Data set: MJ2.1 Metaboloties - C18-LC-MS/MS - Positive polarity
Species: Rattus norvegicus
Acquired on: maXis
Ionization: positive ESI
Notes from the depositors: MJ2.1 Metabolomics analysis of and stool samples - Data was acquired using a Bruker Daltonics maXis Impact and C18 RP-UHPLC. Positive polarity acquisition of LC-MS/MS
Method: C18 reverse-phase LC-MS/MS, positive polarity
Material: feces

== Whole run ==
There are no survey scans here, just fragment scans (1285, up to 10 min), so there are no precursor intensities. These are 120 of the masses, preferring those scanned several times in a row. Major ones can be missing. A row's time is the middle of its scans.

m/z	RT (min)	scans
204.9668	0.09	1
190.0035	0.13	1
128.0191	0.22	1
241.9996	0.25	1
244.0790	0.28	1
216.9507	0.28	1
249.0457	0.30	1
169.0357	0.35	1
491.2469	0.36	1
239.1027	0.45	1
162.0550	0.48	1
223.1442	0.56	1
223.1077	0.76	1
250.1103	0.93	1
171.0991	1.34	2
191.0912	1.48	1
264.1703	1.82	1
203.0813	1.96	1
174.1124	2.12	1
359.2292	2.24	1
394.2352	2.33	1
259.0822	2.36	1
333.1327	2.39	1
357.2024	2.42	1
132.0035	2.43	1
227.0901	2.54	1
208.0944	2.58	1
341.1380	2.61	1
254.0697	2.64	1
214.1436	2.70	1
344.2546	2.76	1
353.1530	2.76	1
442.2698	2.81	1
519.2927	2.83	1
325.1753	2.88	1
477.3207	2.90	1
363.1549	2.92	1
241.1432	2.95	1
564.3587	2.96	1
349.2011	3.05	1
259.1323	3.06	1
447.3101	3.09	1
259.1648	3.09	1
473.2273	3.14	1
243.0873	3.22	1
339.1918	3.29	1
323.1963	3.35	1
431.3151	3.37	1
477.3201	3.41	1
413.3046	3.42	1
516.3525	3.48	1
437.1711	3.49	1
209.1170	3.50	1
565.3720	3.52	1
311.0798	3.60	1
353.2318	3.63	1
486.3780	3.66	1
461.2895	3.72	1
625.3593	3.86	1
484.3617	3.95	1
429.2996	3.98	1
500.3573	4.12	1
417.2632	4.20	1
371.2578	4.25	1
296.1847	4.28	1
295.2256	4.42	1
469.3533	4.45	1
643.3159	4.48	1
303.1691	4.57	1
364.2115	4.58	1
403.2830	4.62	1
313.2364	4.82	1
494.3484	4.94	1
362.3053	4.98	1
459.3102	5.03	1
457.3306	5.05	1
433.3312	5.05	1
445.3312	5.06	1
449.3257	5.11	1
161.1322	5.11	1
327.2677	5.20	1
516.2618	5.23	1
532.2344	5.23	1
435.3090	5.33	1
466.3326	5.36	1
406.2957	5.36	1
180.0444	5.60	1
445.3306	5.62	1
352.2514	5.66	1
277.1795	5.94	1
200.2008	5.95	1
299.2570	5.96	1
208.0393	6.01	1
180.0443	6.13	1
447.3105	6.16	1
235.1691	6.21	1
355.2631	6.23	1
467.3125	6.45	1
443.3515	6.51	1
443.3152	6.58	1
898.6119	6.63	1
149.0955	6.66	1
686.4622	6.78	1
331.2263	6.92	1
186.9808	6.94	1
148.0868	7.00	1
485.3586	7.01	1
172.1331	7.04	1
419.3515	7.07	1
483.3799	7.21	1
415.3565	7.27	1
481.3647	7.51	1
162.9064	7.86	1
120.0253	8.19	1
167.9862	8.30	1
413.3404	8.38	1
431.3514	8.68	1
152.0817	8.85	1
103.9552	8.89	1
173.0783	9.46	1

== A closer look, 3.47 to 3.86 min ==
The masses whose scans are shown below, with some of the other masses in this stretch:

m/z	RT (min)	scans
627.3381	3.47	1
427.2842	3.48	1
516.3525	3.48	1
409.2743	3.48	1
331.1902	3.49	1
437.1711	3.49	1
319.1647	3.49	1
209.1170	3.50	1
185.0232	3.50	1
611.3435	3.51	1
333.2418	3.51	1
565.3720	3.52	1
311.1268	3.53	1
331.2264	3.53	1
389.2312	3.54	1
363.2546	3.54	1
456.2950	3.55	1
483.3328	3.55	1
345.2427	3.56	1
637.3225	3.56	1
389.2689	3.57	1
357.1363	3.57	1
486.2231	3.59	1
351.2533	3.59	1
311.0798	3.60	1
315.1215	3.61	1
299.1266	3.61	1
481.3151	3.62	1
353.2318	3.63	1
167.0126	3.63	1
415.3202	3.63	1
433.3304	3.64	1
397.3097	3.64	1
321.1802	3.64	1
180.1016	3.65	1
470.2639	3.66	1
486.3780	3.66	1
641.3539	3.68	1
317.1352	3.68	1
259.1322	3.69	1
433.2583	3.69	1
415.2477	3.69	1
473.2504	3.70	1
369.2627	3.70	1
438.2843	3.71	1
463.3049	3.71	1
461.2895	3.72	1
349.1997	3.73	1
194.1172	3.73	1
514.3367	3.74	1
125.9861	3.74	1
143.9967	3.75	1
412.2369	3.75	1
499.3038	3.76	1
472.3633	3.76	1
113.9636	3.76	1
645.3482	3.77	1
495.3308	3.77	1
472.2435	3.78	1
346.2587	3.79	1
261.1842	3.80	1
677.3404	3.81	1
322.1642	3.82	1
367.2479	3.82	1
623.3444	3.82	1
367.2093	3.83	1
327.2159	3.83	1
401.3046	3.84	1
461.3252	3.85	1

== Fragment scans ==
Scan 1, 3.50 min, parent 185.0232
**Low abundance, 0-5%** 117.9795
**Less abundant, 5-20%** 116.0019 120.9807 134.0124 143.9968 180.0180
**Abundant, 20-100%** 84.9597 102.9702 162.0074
Reads as calcium adduct ion (CaC5H9N2O3+). (p = 0.93)

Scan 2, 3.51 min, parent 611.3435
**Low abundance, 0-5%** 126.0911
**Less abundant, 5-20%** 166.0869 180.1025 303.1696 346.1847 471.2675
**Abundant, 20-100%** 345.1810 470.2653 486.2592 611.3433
Assigned product ions: 486.2592 C26H36N3O6+, 470.2653 C26H36N3O5+, 345.1810 C19H25N2O4+, 166.0869 C9H12NO2+. C33H47N4O7+; most likely C33H46N4O7 as [M+H]+. No structure assigned. (p = 0.87). Class: Tetrapyrroles and derivatives.
Candidates for C33H46N4O7 [M+H]+, with the chance of each:
CCC1C(C=C2NC(Cc3[nH]c(CC4NC(=O)C(C(C)O)=C4C)c(C)c3CCC(=O)O)=C(CCC(=O)O)C2C)NC(=O)C1C (0.09)
CCC1C(CC2=NC(Cc3[nH]c(CC4NC(=O)C(CCO)=C4C)c(C)c3CCC(=O)O)C(CCC(=O)O)=C2C)NC(=O)C1C (in silico) (0.07)
CCC1=C(C)C(Cc2[nH]c(Cc3[nH]c(CC4NC(=O)C(C)C4CCO)c(C)c3CCC(=O)O)c(CCC(=O)O)c2C)NC1=O (in silico) (0.04)
other (0.80)

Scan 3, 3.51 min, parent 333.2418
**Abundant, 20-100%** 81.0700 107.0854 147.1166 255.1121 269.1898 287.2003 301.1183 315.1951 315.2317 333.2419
Peaks explained: 315.2317 C21H31O2+, 287.2003 C19H27O2+, 269.1898 C19H25O+, 147.1166 C11H15+, 107.0854 C8H11+, 81.0700 C6H9+. C21H33O3+; most likely C21H32O3 as [M+H]+. No structure assigned. (p = 0.85)

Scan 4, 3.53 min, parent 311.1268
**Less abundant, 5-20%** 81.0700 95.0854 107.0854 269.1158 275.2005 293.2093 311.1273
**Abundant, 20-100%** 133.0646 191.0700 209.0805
Assigned product ions: 209.0805 C11H13O4+, 191.0700 C11H11O3+, 133.0646 C9H9O+, 81.0700 C6H9+. Best ion formula, uncertain: C19H19O4+. (p = 0.69)

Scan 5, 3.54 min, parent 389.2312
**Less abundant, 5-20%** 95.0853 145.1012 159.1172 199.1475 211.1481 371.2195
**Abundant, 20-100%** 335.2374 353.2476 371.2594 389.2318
Best ion formula, uncertain: C21H34NaO5+. This scan alone may not settle the call. (p = 0.77)

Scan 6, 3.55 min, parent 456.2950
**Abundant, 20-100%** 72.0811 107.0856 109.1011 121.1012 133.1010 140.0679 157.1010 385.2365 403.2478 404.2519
Assigned ions: 403.2478 C24H35O5+, 385.2365 C24H33O4+, 133.1010 C10H13+. Best ion formula, uncertain: C24H42NO7+. (p = 0.87) Class: Steroids and steroid derivatives.

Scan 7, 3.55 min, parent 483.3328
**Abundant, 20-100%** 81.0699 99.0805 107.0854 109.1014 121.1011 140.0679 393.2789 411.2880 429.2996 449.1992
Fragment formulas: 411.2880 C27H39O3+, 121.1011 C9H13+. Best ion formula, uncertain: C27H47O7+. (p = 0.55)

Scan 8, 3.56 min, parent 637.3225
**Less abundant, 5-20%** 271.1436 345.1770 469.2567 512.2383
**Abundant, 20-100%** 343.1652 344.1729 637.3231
Best ion formula, uncertain: C34H45N4O8+. Another ion of the same compound would help confirm this. (p = 0.71)

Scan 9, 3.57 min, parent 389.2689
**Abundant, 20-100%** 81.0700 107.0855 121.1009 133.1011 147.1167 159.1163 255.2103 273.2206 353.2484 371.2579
Peaks explained: 353.2484 C24H33O2+, 273.2206 C19H29O+, 255.2103 C19H27+, 147.1167 C11H15+. Best ion formula, uncertain: C24H37O4+. (p = 0.70)

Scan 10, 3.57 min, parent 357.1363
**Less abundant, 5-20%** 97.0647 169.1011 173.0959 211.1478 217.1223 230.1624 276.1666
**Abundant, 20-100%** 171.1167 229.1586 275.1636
Best ion formula, uncertain: C17H25O6S+. This scan alone may not settle the call. (p = 0.68)

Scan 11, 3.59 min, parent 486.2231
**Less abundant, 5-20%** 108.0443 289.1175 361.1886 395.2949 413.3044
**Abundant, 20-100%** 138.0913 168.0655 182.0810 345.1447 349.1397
Low-mass fragments fit 168.0655 C8H10NO3+, 138.0913 C8H12NO+, 108.0443 C6H6NO+.

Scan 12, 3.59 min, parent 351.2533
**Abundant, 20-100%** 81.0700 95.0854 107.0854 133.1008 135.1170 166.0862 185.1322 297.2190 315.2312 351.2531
Fragments: 315.2312 C21H31O2+, 185.1322 C14H17+. C21H35O4+; most likely C21H34O4 as [M+H]+. No structure assigned. (p = 0.71).
Candidates for C21H34O4 [M+H]+, with the chance of each:
Tetrahydrocorticosterone, CC12CC(O)C3C(CCC4CC(O)CCC43C)C1CCC2C(=O)CO (0.29)
Pregnanetriolone, CC(O)C1(O)CCC2C3CCC4CC(O)CCC4(C)C3C(=O)CC21C (0.11)
other (0.60)

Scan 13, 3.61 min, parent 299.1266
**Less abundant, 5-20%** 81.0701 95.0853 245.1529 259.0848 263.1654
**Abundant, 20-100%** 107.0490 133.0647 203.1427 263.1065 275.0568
Fragments: 133.0647 C9H9O+, 107.0490 C7H7O+. Best ion formula, uncertain: C18H19O4+. (p = 0.80)

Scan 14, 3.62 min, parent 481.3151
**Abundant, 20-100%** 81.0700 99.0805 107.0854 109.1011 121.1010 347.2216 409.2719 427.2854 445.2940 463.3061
Fragments: 463.3061 C27H43O6+, 109.1011 C8H13+. The ion is C27H45O7+. (p = 1.00). Class: Steroids and steroid derivatives.
Candidates for C27H44O7 [M+H]+, with the chance of each:
CC(C(O)CCC(C)(C)O)C1CCC2(O)C3=CC(=O)C4CC(O)C(O)C(O)C4(C)C3CCC12C (0.08)
Ecdysterone, CC(C)(O)CCC(O)C(C)(O)C1CCC2(O)C3=CC(=O)C4CC(O)C(O)CC4(C)C3CCC12C (0.03)
other (0.89)

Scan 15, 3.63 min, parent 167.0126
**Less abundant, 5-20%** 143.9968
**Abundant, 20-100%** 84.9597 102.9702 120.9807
Reads as inorganic or metal-containing ion. (p = 0.80)

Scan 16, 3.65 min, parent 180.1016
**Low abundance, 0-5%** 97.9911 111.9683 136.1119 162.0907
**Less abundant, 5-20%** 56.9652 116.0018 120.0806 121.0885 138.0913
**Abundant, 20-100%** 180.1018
Assigned product ions: 162.0907 C10H12NO+, 138.0913 C8H12NO+, 136.1119 C9H14N+, 120.0806 C8H10N+. The ion is C10H14NO2+. (p = 0.99)

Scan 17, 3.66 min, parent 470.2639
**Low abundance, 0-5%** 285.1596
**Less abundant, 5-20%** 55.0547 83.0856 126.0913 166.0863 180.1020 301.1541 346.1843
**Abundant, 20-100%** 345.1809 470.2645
Best ion formula, uncertain: C26H36N3O5+. May be an in-source fragment. (p = 0.87)

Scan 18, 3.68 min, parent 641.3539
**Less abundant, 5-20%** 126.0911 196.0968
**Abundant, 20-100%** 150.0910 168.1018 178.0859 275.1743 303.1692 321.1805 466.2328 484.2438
The ion is C34H49N4O8+. Another ion of the same compound would help confirm this. (p = 0.91)

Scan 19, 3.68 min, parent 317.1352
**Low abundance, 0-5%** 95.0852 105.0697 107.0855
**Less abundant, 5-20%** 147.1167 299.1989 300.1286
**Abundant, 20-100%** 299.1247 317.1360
Assigned product ions: 299.1247 C16H20NaO4+, 147.1167 C11H15+, 107.0855 C8H11+, 105.0697 C8H9+, 95.0852 C7H11+. C16H22NaO5+; most likely C16H22O5 as [M+Na]+. No structure assigned. (p = 0.95)

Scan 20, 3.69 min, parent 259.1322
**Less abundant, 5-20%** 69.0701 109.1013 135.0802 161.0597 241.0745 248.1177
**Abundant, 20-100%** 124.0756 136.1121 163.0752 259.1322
Best ion formula, uncertain: C16H19O3+. Another ion of the same compound would help confirm this.

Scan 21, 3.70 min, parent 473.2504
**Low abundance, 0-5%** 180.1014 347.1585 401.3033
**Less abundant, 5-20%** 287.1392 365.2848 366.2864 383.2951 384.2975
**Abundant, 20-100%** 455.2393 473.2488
C25H38NaO7+; most likely C25H38O7 as [M+Na]+. No structure assigned.

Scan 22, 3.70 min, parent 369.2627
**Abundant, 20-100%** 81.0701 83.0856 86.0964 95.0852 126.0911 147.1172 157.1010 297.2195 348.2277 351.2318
Low-mass fragments fit 157.1010 C12H13+, 147.1172 C11H15+, 86.0964 C5H12N+, 83.0856 C6H11+, 81.0701 C6H9+.

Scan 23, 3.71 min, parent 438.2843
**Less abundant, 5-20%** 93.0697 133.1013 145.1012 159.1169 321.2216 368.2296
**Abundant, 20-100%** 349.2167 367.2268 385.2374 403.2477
Fragment formulas: 403.2477 C24H35O5+, 385.2374 C24H33O4+, 367.2268 C24H31O3+, 349.2167 C24H29O2+. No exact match. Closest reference: Dehydrocholic acid, CC(CCC(=O)O)C1CCC2C3C(=O)CC4CC(=O)CCC4(C)C3CC(=O)C12C ([M+NH4]+ 420.2744), shifted by +18.0106 (+H2O). That gives C24H40NO6+. Treat the relationship as a lead only.

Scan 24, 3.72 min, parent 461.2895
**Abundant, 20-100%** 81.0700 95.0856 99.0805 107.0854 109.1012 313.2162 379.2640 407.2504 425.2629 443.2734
Fragments: 109.1012 C8H13+, 81.0700 C6H9+. The ion is C27H41O6+. (p = 0.98).
Candidates for C27H40O6 [M+H]+, with the chance of each:
Lucidenic acid N, CC(CCC(=O)O)C1CC(=O)C2(C)C3=C(C(=O)CC12C)C1(C)CCC(O)C(C)(C)C1CC3O (0.13)
other (0.87)

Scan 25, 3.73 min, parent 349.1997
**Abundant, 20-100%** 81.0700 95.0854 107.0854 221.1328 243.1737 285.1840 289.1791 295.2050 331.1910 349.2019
C20H29O5+; most likely C20H28O5 as [M+H]+. No structure assigned. (p = 0.83).
Candidates for C20H28O5 [M+H]+, with the chance of each:
CC(=O)OC1CCC2(C)C(C1)CC1OC3OC(=O)C4(C)CCC2C1C34 (0.05)
Gibberellin A53, C=C1CC23CC1(O)CCC2C1(C)CCCC(C)(C(=O)O)C1C3C(=O)O (0.05)
other (0.90)

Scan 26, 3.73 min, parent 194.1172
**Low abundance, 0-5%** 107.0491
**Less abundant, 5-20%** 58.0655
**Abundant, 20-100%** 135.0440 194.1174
Fragments: 135.0440 C8H7O2+, 58.0655 C3H8N+. Tentatively (4-carboxyphenyl)methyl-trimethylazanium, C[N+](C)(C)Cc1ccc(C(=O)O)cc1 (C11H16NO2, [M]+). (p = 0.57).
Candidates for C11H16NO2 [M]+, with the chance of each:
(4-carboxyphenyl)methyl-trimethylazanium, C[N+](C)(C)Cc1ccc(C(=O)O)cc1 (0.57)
(3-carboxyphenyl)methyl-trimethylazanium, C[N+](C)(C)Cc1cccc(C(=O)O)c1 (0.06)
other (0.37)

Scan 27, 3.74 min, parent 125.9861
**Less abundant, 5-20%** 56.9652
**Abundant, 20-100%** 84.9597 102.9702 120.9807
Reads as calcium adduct ion (CaC3H4NO2+). (p = 0.65)

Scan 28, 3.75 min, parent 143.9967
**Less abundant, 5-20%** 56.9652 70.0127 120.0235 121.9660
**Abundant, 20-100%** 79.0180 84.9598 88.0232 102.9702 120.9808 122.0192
Low-mass fragments fit 79.0180 C5H3O+.

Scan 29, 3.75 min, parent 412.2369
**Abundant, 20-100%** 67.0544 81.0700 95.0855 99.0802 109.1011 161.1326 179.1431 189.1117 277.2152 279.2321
Fragments: 161.1326 C12H17+, 109.1011 C8H13+, 99.0802 C6H11O+, 95.0855 C7H11+, 81.0700 C6H9+, 67.0544 C5H7+. C18H38NO7S+; most likely C18H34O7S as [M+NH4]+. No structure assigned. (p = 0.84)

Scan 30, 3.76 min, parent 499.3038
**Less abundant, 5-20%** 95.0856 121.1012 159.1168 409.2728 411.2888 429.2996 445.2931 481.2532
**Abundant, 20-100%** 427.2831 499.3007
Best ion formula, uncertain: C28H44NaO6+. This spectrum alone may not be enough to confirm it. (p = 0.56)

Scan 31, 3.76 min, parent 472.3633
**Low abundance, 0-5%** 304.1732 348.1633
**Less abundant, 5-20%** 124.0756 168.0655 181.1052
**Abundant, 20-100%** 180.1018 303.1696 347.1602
The ion is C26H50NO6+. (p = 0.93) Class: Steroids and steroid derivatives. This scan alone may not settle the call.

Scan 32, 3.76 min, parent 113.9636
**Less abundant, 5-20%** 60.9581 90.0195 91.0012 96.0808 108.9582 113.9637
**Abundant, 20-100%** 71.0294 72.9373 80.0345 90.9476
Reads as iron adduct ion (FeC2H4NO+). This scan alone may not settle the call. (p = 0.94)

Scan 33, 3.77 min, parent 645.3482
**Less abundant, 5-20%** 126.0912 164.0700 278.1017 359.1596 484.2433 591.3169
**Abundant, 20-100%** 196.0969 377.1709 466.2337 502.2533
Assigned ions: 502.2533 C26H36N3O7+, 377.1709 C19H25N2O6+. C33H49N4O9+; most likely C33H48N4O9 as [M+H]+. No structure assigned. (p = 0.74)

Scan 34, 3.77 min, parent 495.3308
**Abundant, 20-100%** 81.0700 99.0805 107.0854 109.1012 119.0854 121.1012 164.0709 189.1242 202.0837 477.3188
Fragments: 477.3188 C28H45O6+, 109.1012 C8H13+, 107.0854 C8H11+. Best ion formula, uncertain: C28H47O7+. (p = 0.80)

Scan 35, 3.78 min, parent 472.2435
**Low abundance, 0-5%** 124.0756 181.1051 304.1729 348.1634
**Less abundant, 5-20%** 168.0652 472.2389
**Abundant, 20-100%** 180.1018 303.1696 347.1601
Best ion formula, uncertain: C25H34N3O6+. Another ion of the same compound would help confirm this. (p = 0.59)

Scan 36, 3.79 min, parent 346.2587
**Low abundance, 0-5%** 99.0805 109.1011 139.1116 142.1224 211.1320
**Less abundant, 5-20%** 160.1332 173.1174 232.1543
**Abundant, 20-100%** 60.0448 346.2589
Best ion formula, uncertain: C18H36NO5+. This scan alone may not settle the call. (p = 0.89)

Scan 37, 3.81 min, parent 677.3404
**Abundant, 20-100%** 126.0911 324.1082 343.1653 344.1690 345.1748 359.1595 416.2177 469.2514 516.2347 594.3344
Unassigned.

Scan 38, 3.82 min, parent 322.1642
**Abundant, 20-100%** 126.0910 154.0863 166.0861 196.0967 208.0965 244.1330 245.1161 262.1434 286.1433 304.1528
Peaks explained: 304.1528 C17H22NO4+, 244.1330 C15H18NO2+, 208.0965 C11H14NO3+, 196.0967 C10H14NO3+, 166.0861 C9H12NO2+, 154.0863 C8H12NO2+. C17H24NO5+; most likely C17H23NO5 as [M+H]+. No structure assigned. (p = 0.72)

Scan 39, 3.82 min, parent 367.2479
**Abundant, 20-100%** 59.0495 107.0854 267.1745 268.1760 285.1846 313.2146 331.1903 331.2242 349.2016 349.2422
Assigned ions: 285.1846 C19H25O2+, 267.1745 C19H23O+, 107.0854 C8H11+, 59.0495 C3H7O+. [M+H]+ of C21H34O5; a weak lead is CC12CCC(O)CC1CCC1C2C(O)CC2(C)C1CCC2(O)C(=O)CO or something close to it. (p = 0.59). Class: Steroids and steroid derivatives.
Candidates for C21H34O5 [M+H]+, with the chance of each:
CC12CCC(O)CC1CCC1C2C(O)CC2(C)C1CCC2(O)C(=O)CO (0.37)
other (0.63)

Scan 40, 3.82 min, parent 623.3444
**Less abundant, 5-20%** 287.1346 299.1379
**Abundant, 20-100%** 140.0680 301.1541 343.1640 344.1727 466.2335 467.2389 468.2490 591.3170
Formula candidates: C37H48N2NaO5+, score 0.08. Neutral losses: CH4O to 591.3170.

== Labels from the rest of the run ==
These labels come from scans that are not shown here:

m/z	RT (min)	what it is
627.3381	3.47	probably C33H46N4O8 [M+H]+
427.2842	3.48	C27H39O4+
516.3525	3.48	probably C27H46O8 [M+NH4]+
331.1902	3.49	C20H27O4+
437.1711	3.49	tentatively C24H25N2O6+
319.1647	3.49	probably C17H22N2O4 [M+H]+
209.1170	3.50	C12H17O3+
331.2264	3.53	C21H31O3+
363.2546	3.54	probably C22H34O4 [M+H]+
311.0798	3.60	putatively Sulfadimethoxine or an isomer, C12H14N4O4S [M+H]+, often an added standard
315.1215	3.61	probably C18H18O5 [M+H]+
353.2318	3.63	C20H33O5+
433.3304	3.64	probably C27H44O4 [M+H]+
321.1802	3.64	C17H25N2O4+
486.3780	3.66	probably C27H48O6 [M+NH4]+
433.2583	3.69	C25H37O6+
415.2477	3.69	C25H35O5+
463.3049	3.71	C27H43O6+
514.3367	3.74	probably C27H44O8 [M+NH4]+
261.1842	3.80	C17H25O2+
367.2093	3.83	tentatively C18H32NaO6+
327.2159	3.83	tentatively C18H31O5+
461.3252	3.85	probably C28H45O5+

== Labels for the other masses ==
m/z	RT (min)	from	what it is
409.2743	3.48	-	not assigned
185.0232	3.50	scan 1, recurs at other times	probably a calcium adduct ion (perhaps background, or a peak's tail)
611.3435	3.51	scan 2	probably C33H46N4O7 [M+H]+
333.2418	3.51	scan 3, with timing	probably [M+H-H2O]+ of the molecule that gives 351.2533 (C21H34O4)
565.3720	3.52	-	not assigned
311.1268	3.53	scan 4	tentatively C19H19O4+
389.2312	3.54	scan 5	tentatively C21H34NaO5+
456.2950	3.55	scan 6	tentatively C24H42NO7+
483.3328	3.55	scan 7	tentatively C27H47O7+
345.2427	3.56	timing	probably [M+H-H2O]+ of the molecule that gives 363.2546 (C22H34O4)
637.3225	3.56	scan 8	tentatively C34H45N4O8+
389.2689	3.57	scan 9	tentatively C24H37O4+
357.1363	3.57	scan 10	tentatively C17H25O6S+
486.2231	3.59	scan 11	not assigned
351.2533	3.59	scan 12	probably C21H34O4 [M+H]+
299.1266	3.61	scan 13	tentatively C18H19O4+
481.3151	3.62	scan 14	C27H45O7+
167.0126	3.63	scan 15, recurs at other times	probably an inorganic or metal-containing ion (perhaps background, or a peak's tail)
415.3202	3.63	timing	probably [M+H-H2O]+ of the molecule that gives 433.3304 (C27H44O4)
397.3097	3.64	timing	probably [M+H-2H2O]+ of the molecule that gives 433.3304 (C27H44O4)
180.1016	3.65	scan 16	C10H14NO2+
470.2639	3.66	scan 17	tentatively C26H36N3O5+
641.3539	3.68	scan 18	probably C34H49N4O8+
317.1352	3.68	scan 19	probably C16H22O5 [M+Na]+
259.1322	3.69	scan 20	tentatively C16H19O3+
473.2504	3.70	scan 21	probably C25H38O7 [M+Na]+
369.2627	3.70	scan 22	not assigned
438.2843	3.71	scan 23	C24H40NO6+
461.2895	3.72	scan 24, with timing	probably [M+H-2H2O]+ of the molecule that gives 514.3367 (C27H44O8)
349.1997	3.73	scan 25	probably C20H28O5 [M+H]+
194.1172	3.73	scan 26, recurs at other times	tentatively (4-carboxyphenyl)methyl-trimethylazanium, C11H16NO2 [M]+, usually a lab contaminant (perhaps background, or a peak's tail)
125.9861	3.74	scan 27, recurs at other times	probably a calcium adduct ion (perhaps background, or a peak's tail)
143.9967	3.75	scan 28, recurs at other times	not assigned (perhaps background, or a peak's tail)
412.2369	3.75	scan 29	probably C18H34O7S [M+NH4]+
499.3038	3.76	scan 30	tentatively C28H44NaO6+
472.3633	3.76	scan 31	probably C26H50NO6+
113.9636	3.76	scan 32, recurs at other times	probably an iron adduct ion (perhaps background, or a peak's tail)
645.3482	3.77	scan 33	probably C33H48N4O9 [M+H]+
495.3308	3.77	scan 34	tentatively C28H47O7+
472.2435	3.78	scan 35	tentatively C25H34N3O6+
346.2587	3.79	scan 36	tentatively C18H36NO5+
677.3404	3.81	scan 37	not assigned
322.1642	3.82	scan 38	probably C17H23NO5 [M+H]+
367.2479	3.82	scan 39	tentatively CC12CCC(O)CC1CCC1C2C(O)CC2(C)C1CCC2(O)C(=O)CO or an isomer, C21H34O5 [M+H]+
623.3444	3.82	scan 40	not assigned
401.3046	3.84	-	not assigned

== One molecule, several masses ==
- At 3.54 min, 2 masses probably come from one molecule, C22H34O4: 363.2546 [M+H]+ and 345.2427 [M+H-H2O]+.
- At 3.59 min, 2 masses probably come from one molecule, C21H34O4: 351.2533 [M+H]+ and 333.2418 [M+H-H2O]+.
- At 3.64 min, 3 masses probably come from one molecule, C27H44O4: 433.3304 [M+H]+, 415.3202 [M+H-H2O]+ and 397.3097 [M+H-2H2O]+.
- At 3.74 min, 2 masses probably come from one molecule, C27H44O8: 514.3367 [M+NH4]+ and 461.2895 [M+H-2H2O]+.